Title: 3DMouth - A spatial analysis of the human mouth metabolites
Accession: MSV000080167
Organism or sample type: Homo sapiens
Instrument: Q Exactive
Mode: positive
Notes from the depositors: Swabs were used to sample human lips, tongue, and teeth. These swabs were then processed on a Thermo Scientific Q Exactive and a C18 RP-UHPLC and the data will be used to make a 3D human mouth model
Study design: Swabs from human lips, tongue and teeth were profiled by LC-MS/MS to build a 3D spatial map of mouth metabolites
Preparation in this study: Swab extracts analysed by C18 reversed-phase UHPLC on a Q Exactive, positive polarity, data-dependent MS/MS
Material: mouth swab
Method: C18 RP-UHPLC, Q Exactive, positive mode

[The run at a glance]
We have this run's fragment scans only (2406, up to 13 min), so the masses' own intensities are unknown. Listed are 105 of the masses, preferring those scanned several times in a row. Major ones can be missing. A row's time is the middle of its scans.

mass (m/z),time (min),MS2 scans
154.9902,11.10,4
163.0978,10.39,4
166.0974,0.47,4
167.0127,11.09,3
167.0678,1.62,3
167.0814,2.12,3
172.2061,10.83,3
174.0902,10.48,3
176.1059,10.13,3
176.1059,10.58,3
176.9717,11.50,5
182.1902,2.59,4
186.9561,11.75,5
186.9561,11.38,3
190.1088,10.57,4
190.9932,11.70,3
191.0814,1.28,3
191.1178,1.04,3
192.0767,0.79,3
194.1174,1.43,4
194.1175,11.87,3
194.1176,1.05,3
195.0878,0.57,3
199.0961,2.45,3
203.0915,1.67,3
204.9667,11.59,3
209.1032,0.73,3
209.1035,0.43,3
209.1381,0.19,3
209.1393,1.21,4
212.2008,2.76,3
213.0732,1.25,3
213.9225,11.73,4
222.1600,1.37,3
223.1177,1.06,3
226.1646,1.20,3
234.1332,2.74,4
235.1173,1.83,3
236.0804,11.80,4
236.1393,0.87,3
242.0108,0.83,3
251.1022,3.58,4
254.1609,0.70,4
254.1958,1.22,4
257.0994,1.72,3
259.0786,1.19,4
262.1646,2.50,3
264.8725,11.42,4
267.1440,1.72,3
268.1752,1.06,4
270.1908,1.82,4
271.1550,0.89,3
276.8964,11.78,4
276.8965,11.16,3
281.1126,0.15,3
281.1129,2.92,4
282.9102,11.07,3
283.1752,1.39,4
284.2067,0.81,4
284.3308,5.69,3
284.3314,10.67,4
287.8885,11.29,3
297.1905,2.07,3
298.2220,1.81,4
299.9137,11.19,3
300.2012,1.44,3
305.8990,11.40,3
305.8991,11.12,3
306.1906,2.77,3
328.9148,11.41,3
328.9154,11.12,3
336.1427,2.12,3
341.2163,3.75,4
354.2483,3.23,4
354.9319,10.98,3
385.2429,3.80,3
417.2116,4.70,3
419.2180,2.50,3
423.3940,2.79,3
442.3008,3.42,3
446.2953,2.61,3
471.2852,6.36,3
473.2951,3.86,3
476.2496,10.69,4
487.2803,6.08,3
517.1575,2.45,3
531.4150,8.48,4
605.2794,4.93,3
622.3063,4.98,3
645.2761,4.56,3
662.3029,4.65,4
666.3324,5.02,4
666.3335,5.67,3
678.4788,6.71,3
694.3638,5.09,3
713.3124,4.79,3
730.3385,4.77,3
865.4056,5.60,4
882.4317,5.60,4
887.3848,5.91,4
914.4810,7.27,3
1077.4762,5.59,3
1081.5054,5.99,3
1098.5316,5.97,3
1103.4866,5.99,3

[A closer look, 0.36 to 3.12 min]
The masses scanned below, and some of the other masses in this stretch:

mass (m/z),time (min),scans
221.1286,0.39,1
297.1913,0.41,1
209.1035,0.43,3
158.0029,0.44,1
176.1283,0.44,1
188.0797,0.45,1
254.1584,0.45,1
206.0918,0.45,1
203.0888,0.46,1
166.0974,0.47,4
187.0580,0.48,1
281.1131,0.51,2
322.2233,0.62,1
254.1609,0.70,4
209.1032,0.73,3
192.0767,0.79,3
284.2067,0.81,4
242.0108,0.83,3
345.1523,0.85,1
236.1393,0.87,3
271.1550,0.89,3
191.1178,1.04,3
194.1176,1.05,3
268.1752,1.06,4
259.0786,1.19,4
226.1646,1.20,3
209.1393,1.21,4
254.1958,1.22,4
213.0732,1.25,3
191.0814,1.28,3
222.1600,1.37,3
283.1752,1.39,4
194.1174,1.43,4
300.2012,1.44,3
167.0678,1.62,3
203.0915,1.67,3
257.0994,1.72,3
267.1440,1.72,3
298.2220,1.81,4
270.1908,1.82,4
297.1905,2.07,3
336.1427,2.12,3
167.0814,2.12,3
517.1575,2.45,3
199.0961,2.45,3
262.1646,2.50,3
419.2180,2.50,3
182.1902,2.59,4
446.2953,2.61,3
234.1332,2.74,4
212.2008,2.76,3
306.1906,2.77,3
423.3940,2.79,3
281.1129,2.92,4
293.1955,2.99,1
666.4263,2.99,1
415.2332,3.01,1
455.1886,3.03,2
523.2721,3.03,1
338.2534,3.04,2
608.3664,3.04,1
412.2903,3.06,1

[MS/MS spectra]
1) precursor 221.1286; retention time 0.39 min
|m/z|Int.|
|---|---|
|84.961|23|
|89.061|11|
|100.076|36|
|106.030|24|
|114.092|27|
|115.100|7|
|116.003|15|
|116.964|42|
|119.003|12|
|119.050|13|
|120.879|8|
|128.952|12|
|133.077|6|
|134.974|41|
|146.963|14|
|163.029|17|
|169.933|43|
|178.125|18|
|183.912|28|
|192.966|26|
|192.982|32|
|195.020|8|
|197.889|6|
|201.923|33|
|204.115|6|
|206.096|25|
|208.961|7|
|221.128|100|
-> Small ions: 89.061 C4H9O2+.

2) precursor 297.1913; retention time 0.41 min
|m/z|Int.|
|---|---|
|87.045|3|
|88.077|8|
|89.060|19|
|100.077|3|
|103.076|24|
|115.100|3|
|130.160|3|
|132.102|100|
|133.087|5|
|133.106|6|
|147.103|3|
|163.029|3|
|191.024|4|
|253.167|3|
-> Ion formula probably C13H29O7+. Some main peaks are unassigned, so the spectrum may be mixed.

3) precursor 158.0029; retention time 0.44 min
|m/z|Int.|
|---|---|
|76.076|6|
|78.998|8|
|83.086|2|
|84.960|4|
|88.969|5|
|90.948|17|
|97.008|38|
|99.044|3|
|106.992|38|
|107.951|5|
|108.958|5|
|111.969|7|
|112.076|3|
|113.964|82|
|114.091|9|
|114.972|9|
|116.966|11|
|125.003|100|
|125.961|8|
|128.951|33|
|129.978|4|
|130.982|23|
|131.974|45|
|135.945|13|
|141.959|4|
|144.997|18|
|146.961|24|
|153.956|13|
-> Likely inorganic or metal-containing ion. Estimated probability 0.80.

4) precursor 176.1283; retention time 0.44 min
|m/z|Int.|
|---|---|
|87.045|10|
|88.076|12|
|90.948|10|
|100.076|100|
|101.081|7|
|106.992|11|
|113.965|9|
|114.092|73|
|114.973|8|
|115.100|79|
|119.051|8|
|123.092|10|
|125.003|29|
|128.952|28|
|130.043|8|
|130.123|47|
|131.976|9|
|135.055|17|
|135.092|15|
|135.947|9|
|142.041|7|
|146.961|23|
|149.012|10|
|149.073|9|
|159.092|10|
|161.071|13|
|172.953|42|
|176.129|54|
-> Likely formula C8H17NO3 ([M+H]+, ion C8H18NO3+). Estimated probability 0.81.
Annotated peaks:
  m/z 176.129 C8H18NO3+ precursor
  m/z 130.123 C7H16NO+ loss of CH2O2
  m/z 114.092 C6H12NO+ loss of C2H6O2
  m/z 100.076 C5H10NO+ loss of C3H8O2
  m/z 88.076 C4H10NO+ loss of C4H8O2
  m/z 87.045 C4H7O2+ loss of C4H11NO

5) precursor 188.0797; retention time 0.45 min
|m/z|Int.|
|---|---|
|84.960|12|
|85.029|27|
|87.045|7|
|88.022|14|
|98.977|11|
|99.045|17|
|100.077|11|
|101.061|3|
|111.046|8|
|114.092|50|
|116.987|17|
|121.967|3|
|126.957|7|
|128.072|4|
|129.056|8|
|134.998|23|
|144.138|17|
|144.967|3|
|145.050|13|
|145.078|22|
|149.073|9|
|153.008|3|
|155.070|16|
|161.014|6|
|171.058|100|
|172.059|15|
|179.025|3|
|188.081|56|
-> Composition C8H11N3NaO+; not identified further. Another ion of the same compound would help confirm this. Some main peaks are unassigned, so the spectrum may be mixed.

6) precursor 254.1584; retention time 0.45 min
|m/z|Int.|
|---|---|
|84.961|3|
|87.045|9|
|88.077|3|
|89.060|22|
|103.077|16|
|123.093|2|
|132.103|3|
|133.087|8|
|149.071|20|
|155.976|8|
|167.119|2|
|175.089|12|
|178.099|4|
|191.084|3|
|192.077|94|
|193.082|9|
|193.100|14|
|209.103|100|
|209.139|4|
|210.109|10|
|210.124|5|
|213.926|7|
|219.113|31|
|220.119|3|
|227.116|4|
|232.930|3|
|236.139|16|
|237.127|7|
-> Small ions: 89.060 C4H9O2+.

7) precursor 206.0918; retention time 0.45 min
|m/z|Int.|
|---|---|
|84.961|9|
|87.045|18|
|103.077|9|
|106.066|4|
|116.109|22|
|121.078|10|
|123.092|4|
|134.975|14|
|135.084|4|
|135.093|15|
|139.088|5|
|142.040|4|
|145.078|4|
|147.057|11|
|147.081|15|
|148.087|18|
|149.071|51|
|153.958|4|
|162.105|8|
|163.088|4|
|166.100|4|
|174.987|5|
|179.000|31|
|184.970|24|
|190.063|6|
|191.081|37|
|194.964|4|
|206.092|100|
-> Likely formula C10H11N3O2 ([M+H]+, ion C10H12N3O2+).

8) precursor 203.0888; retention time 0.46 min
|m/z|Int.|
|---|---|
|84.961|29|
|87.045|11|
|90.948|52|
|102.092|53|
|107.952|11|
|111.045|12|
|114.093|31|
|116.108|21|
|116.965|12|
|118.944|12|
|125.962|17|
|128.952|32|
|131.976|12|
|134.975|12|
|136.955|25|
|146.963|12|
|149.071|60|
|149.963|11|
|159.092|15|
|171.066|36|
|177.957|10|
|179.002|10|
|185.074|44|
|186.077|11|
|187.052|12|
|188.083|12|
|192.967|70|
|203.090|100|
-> Not annotated.

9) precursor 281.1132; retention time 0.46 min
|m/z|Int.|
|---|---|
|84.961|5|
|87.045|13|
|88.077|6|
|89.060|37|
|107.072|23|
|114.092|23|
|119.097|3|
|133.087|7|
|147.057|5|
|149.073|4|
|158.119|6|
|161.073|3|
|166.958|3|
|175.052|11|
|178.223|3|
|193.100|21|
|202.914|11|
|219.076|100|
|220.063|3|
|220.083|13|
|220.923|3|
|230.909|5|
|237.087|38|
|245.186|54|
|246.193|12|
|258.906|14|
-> Ion formula probably C13H17N2O5+. This scan alone may not settle the call. Estimated probability 0.70.
Chance of each structure for C13H18N2O6 [M+H-H2O]+:
  0.16 Cc1ccc(NC(=O)OCCO)cc1NC(=O)OCCO
  0.84 not listed
Annotated peaks:
  m/z 237.087 C11H13N2O4+ loss of C2H4O
  m/z 219.076 C11H11N2O3+ loss of C2H6O2
  m/z 175.052 C9H7N2O2+
  m/z 147.057 C8H7N2O+
  m/z 114.092 C6H12NO+
  m/z 107.072 C4H11O3+
  m/z 89.060 C4H9O2+
  m/z 88.077 C4H10NO+
  m/z 87.045 C4H7O2+

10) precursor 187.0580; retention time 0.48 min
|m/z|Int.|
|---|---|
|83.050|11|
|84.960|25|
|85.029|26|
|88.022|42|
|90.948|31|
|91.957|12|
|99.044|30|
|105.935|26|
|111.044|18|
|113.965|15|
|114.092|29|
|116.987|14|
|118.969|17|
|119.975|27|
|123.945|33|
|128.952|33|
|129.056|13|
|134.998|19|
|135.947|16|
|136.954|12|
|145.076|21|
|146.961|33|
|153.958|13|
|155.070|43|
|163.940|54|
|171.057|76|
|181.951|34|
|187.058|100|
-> Ion formula probably C6H12NaO5+. This scan alone may not settle the call. Some main peaks are unassigned, so the spectrum may be mixed.

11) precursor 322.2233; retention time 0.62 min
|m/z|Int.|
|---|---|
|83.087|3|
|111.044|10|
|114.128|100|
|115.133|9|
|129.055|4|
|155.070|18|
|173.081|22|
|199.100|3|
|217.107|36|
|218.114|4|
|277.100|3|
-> Ranked ion formulas (unconfirmed): C15H32NO6+ 0.66. Under C15H32NO6+: fragment formulas: 173.081 C8H13O4+, 111.044 C6H7O2+.

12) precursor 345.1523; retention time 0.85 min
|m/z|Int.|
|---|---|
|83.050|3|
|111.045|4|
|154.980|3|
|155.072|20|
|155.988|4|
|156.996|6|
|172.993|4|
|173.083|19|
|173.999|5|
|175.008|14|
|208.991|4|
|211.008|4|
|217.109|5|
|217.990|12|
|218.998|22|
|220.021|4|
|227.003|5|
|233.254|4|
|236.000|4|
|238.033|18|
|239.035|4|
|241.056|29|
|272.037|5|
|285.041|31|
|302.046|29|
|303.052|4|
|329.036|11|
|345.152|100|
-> Ion formula probably C14H26NaO8+. Another ion of the same compound would help confirm this. Some main peaks are unassigned, so the spectrum may be mixed.

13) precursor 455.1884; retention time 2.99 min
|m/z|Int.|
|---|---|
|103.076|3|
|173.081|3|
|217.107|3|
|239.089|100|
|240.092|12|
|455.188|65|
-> Ion formula probably C20H32NaO10+. Estimated probability 0.66.
Annotated peaks:
  m/z 455.188 C20H32NaO10+ precursor
  m/z 239.089 C10H16NaO5+

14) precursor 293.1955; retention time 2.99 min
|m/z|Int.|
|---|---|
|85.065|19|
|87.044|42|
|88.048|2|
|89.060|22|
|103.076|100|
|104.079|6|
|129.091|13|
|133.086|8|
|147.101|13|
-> Likely formula C14H28O6 ([M+H]+, ion C14H29O6+). Estimated probability 0.84.
Chance of each structure for C14H28O6 [M+H]+:
  0.47 C=CCOCCOCCOCCOCCOCCOC
  0.03 2,12-dimethyl-1,4,7,10,13,16-hexaoxacyclooctadecane, CC1COCCOCCOCC(C)OCCOCCO1
  0.50 not listed
Annotated peaks:
  m/z 147.101 C7H15O3+
  m/z 129.091 C7H13O2+
  m/z 103.076 C5H11O2+
  m/z 89.060 C4H9O2+
  m/z 87.044 C4H7O2+
  m/z 85.065 C5H9O+

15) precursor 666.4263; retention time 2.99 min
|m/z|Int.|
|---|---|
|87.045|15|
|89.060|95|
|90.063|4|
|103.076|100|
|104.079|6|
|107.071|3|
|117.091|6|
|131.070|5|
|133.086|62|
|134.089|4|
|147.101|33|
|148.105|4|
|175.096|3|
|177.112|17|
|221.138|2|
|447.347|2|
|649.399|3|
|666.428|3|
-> Likely COCCOCCOCCOCCOCCOCCOCCOCCOCCOCCOCCOCCOCCOCCO (C29H60O15, [M+NH4]+). Estimated probability 0.72. Class: Organooxygen compounds.
Chance of each structure for C29H60O15 [M+NH4]+:
  0.72 COCCOCCOCCOCCOCCOCCOCCOCCOCCOCCOCCOCCOCCOCCO
  0.28 not listed
Annotated peaks:
  m/z 666.428 C29H64NO15+ precursor
  m/z 177.112 C8H17O4+
  m/z 147.101 C7H15O3+ from *CCOCCOCCOC
  m/z 131.070 C6H11O3+
  m/z 117.091 C6H13O2+
  m/z 103.076 C5H11O2+ from *CCOCCOC
  m/z 89.060 C4H9O2+
  m/z 87.045 C4H7O2+

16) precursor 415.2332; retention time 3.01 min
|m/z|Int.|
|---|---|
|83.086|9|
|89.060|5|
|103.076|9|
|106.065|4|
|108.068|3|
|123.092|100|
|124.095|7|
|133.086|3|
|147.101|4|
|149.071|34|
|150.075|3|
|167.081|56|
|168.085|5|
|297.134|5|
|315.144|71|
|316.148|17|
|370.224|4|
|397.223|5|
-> Ion formula probably C22H31N4O4+. Estimated probability 0.78.
Annotated peaks:
  m/z 397.223 C22H29N4O3+ loss of H2O
  m/z 315.144 C16H19N4O3+
  m/z 297.134 C16H17N4O2+
  m/z 167.081 C8H11N2O2+
  m/z 149.071 C8H9N2O+
  m/z 123.092 C7H11N2+
  m/z 106.065 C7H8N+
  m/z 103.076 C5H11O2+
  m/z 83.086 C6H11+

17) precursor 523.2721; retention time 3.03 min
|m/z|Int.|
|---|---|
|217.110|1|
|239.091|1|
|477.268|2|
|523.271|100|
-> Likely formula C22H44O12 ([M+Na]+, ion C22H44NaO12+). Another ion of the same compound would help confirm this. Estimated probability 0.87.
Annotated peaks:
  m/z 523.271 C22H44NaO12+ precursor
  m/z 477.268 C21H42NaO10+ loss of CH2O2

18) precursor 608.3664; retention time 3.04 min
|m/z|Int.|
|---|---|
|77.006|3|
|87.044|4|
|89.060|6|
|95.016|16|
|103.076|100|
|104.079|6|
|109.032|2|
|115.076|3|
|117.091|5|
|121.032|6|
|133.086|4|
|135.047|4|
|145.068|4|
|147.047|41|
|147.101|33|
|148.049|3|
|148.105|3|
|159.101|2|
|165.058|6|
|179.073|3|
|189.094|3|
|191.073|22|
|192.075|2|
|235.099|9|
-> Ion formula probably C26H58NO12S+. Estimated probability 0.85.
Annotated peaks:
  m/z 235.099 C13H15O4+
  m/z 191.073 C14H9N+•
  m/z 147.101 C7H15O3+
  m/z 147.047 C6H11O2S+
  m/z 121.032 C4H9O2S+
  m/z 117.091 C6H13O2+
  m/z 103.076 C5H11O2+
  m/z 95.016 C2H7O2S+
  m/z 89.060 C4H9O2+

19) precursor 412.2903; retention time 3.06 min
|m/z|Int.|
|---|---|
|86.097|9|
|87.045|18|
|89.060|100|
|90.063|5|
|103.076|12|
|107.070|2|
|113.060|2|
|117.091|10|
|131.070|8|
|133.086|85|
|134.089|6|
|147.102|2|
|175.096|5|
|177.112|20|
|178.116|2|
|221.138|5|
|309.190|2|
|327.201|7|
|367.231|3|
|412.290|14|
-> Ion formula probably C19H42NO8+. Estimated probability 0.76.
Annotated peaks:
  m/z 412.290 C19H42NO8+ precursor
  m/z 327.201 C14H31O8+ loss of C5H11N
  m/z 221.138 C10H21O5+
  m/z 177.112 C8H17O4+
  m/z 175.096 C8H15O4+
  m/z 131.070 C6H11O3+
  m/z 117.091 C6H13O2+
  m/z 103.076 C5H11O2+
  m/z 89.060 C4H9O2+
  m/z 87.045 C4H7O2+

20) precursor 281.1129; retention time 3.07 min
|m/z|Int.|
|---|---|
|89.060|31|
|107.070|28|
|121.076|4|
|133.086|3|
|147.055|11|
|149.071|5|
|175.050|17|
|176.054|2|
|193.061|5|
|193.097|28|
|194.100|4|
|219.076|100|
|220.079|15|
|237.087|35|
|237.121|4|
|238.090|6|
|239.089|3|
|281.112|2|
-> Ion formula probably C13H17N2O5+. This scan alone may not settle the call. Estimated probability 0.84.
Chance of each structure:
  0.24 Cc1ccc(NC(=O)OCCO)cc1NC(=O)OCCO as [M+H-H2O]+
  0.03 C=COC(=O)Nc1cc(NC(=O)OCCO)ccc1C as [M+H]+ (in silico)
  0.73 not listed
Annotated peaks:
  m/z 281.112 C13H17N2O5+ precursor
  m/z 237.087 C11H13N2O4+ loss of C2H4O
  m/z 219.076 C11H11N2O3+ loss of C2H6O2
  m/z 193.097 C10H13N2O2+ loss of C3H4O3
  m/z 193.061 C9H9N2O3+ loss of C4H8O2
  m/z 175.050 C9H7N2O2+
  m/z 149.071 C8H9N2O+
  m/z 147.055 C8H7N2O+
  m/z 107.070 C4H11O3+
  m/z 89.060 C4H9O2+

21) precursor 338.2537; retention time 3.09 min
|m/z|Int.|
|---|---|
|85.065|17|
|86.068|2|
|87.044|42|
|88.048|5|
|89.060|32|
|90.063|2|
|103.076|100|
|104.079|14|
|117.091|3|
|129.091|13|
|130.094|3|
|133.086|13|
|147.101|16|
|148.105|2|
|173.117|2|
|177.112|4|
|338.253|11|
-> Ion formula probably C16H36NO6+. Estimated probability 0.57.
Chance of each structure for C16H32O6 [M+NH4]+:
  0.13 C=CCOCCOCCOCCOCCOCCOC(C)C
  0.09 C=CCOCCOCCOCCOCCOCCOCCC (in silico)
  0.78 not listed
Annotated peaks:
  m/z 338.253 C16H36NO6+ precursor
  m/z 147.101 C7H15O3+
  m/z 129.091 C7H13O2+
  m/z 103.076 C5H11O2+
  m/z 89.060 C4H9O2+
  m/z 87.044 C4H7O2+
  m/z 85.065 C5H9O+

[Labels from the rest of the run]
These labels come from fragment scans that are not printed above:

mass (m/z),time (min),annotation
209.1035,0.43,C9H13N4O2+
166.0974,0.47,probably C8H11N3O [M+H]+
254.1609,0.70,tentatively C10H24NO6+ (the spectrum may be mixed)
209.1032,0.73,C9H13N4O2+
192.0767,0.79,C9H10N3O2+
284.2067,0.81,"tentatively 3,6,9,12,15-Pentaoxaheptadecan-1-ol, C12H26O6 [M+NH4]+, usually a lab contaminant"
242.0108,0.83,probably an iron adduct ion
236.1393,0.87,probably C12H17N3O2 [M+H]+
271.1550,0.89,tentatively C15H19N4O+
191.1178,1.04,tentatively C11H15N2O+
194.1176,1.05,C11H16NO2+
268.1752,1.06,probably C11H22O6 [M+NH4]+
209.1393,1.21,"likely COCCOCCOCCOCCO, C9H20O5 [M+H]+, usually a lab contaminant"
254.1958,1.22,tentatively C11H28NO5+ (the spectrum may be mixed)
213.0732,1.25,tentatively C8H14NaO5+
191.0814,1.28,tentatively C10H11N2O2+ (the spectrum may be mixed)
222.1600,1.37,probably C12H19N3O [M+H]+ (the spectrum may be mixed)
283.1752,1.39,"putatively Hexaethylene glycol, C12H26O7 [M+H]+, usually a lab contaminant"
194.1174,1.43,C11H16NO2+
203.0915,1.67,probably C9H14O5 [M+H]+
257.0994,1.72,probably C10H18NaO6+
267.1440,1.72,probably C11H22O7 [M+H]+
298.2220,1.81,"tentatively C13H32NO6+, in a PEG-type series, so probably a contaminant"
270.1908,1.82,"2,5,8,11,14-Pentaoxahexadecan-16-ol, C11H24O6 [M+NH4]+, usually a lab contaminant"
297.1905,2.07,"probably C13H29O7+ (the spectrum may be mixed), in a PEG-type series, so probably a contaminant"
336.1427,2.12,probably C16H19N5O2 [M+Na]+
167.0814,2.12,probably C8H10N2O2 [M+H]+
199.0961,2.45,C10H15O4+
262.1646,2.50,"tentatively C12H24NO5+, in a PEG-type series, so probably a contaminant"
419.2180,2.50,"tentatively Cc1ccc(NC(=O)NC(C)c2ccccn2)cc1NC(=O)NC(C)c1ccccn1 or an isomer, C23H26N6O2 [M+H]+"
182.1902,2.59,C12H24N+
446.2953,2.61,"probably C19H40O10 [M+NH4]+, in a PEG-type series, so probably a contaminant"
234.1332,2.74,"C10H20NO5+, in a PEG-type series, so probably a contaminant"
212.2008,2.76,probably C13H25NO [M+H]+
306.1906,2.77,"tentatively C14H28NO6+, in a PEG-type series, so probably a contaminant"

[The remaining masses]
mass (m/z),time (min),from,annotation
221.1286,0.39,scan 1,unlabelled
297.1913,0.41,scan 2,tentatively C13H29O7+ (the spectrum may be mixed)
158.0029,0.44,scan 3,probably an inorganic or metal-containing ion
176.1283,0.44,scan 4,probably C8H17NO3 [M+H]+
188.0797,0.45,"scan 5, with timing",probably [M+Na]+ of the molecule that gives 166.0974 (C8H11N3O)
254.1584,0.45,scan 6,unlabelled
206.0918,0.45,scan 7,probably C10H11N3O2 [M+H]+
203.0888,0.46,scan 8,unlabelled
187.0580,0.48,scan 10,tentatively C6H12NaO5+ (the spectrum may be mixed)
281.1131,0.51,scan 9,tentatively C13H17N2O5+
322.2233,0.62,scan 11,unlabelled
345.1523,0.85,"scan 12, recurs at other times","tentatively C14H26NaO8+ (the spectrum may be mixed) (perhaps background, or a peak's tail)"
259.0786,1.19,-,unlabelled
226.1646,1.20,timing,"probably [M+NH4]+ of the molecule that gives 209.1393 (likely COCCOCCOCCOCCO), usually a lab contaminant"
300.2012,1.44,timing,"probably [M+NH4]+ of the molecule that gives 283.1752 (putatively Hexaethylene glycol), usually a lab contaminant"
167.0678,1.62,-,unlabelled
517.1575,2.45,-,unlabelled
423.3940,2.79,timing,probably [2M+H]+ of the molecule that gives 212.2008 (C13H25NO)
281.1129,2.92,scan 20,tentatively C13H17N2O5+
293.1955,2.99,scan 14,"probably C14H28O6 [M+H]+, in a PEG-type series, so probably a contaminant"
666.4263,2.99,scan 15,"likely COCCOCCOCCOCCOCCOCCOCCOCCOCCOCCOCCOCCOCCOCCO, C29H60O15 [M+NH4]+, usually a lab contaminant"
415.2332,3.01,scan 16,tentatively C22H31N4O4+
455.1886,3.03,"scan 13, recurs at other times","tentatively C20H32NaO10+ (perhaps background, or a peak's tail)"
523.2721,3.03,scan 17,probably C22H44O12 [M+Na]+
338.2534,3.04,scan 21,"tentatively C16H36NO6+, in a PEG-type series, so probably a contaminant"
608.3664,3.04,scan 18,"tentatively C26H58NO12S+, in a PEG-type series, so probably a contaminant"
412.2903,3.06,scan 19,tentatively C19H42NO8+

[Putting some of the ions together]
- At 0.47 min, 2 masses probably come from one molecule, C8H11N3O: 166.0974 [M+H]+ and 188.0797 [M+Na]+.
- At 1.21 min, 2 masses probably come from one molecule, likely COCCOCCOCCOCCO (C9H20O5), usually a lab contaminant: 209.1393 [M+H]+ and 226.1646 [M+NH4]+.
- At 1.39 min, 2 masses probably come from one molecule, putatively Hexaethylene glycol (C12H26O7), usually a lab contaminant: 283.1752 [M+H]+ and 300.2012 [M+NH4]+.
- At 2.76 min, 2 masses probably come from one molecule, C13H25NO: 212.2008 [M+H]+ and 423.3940 [2M+H]+.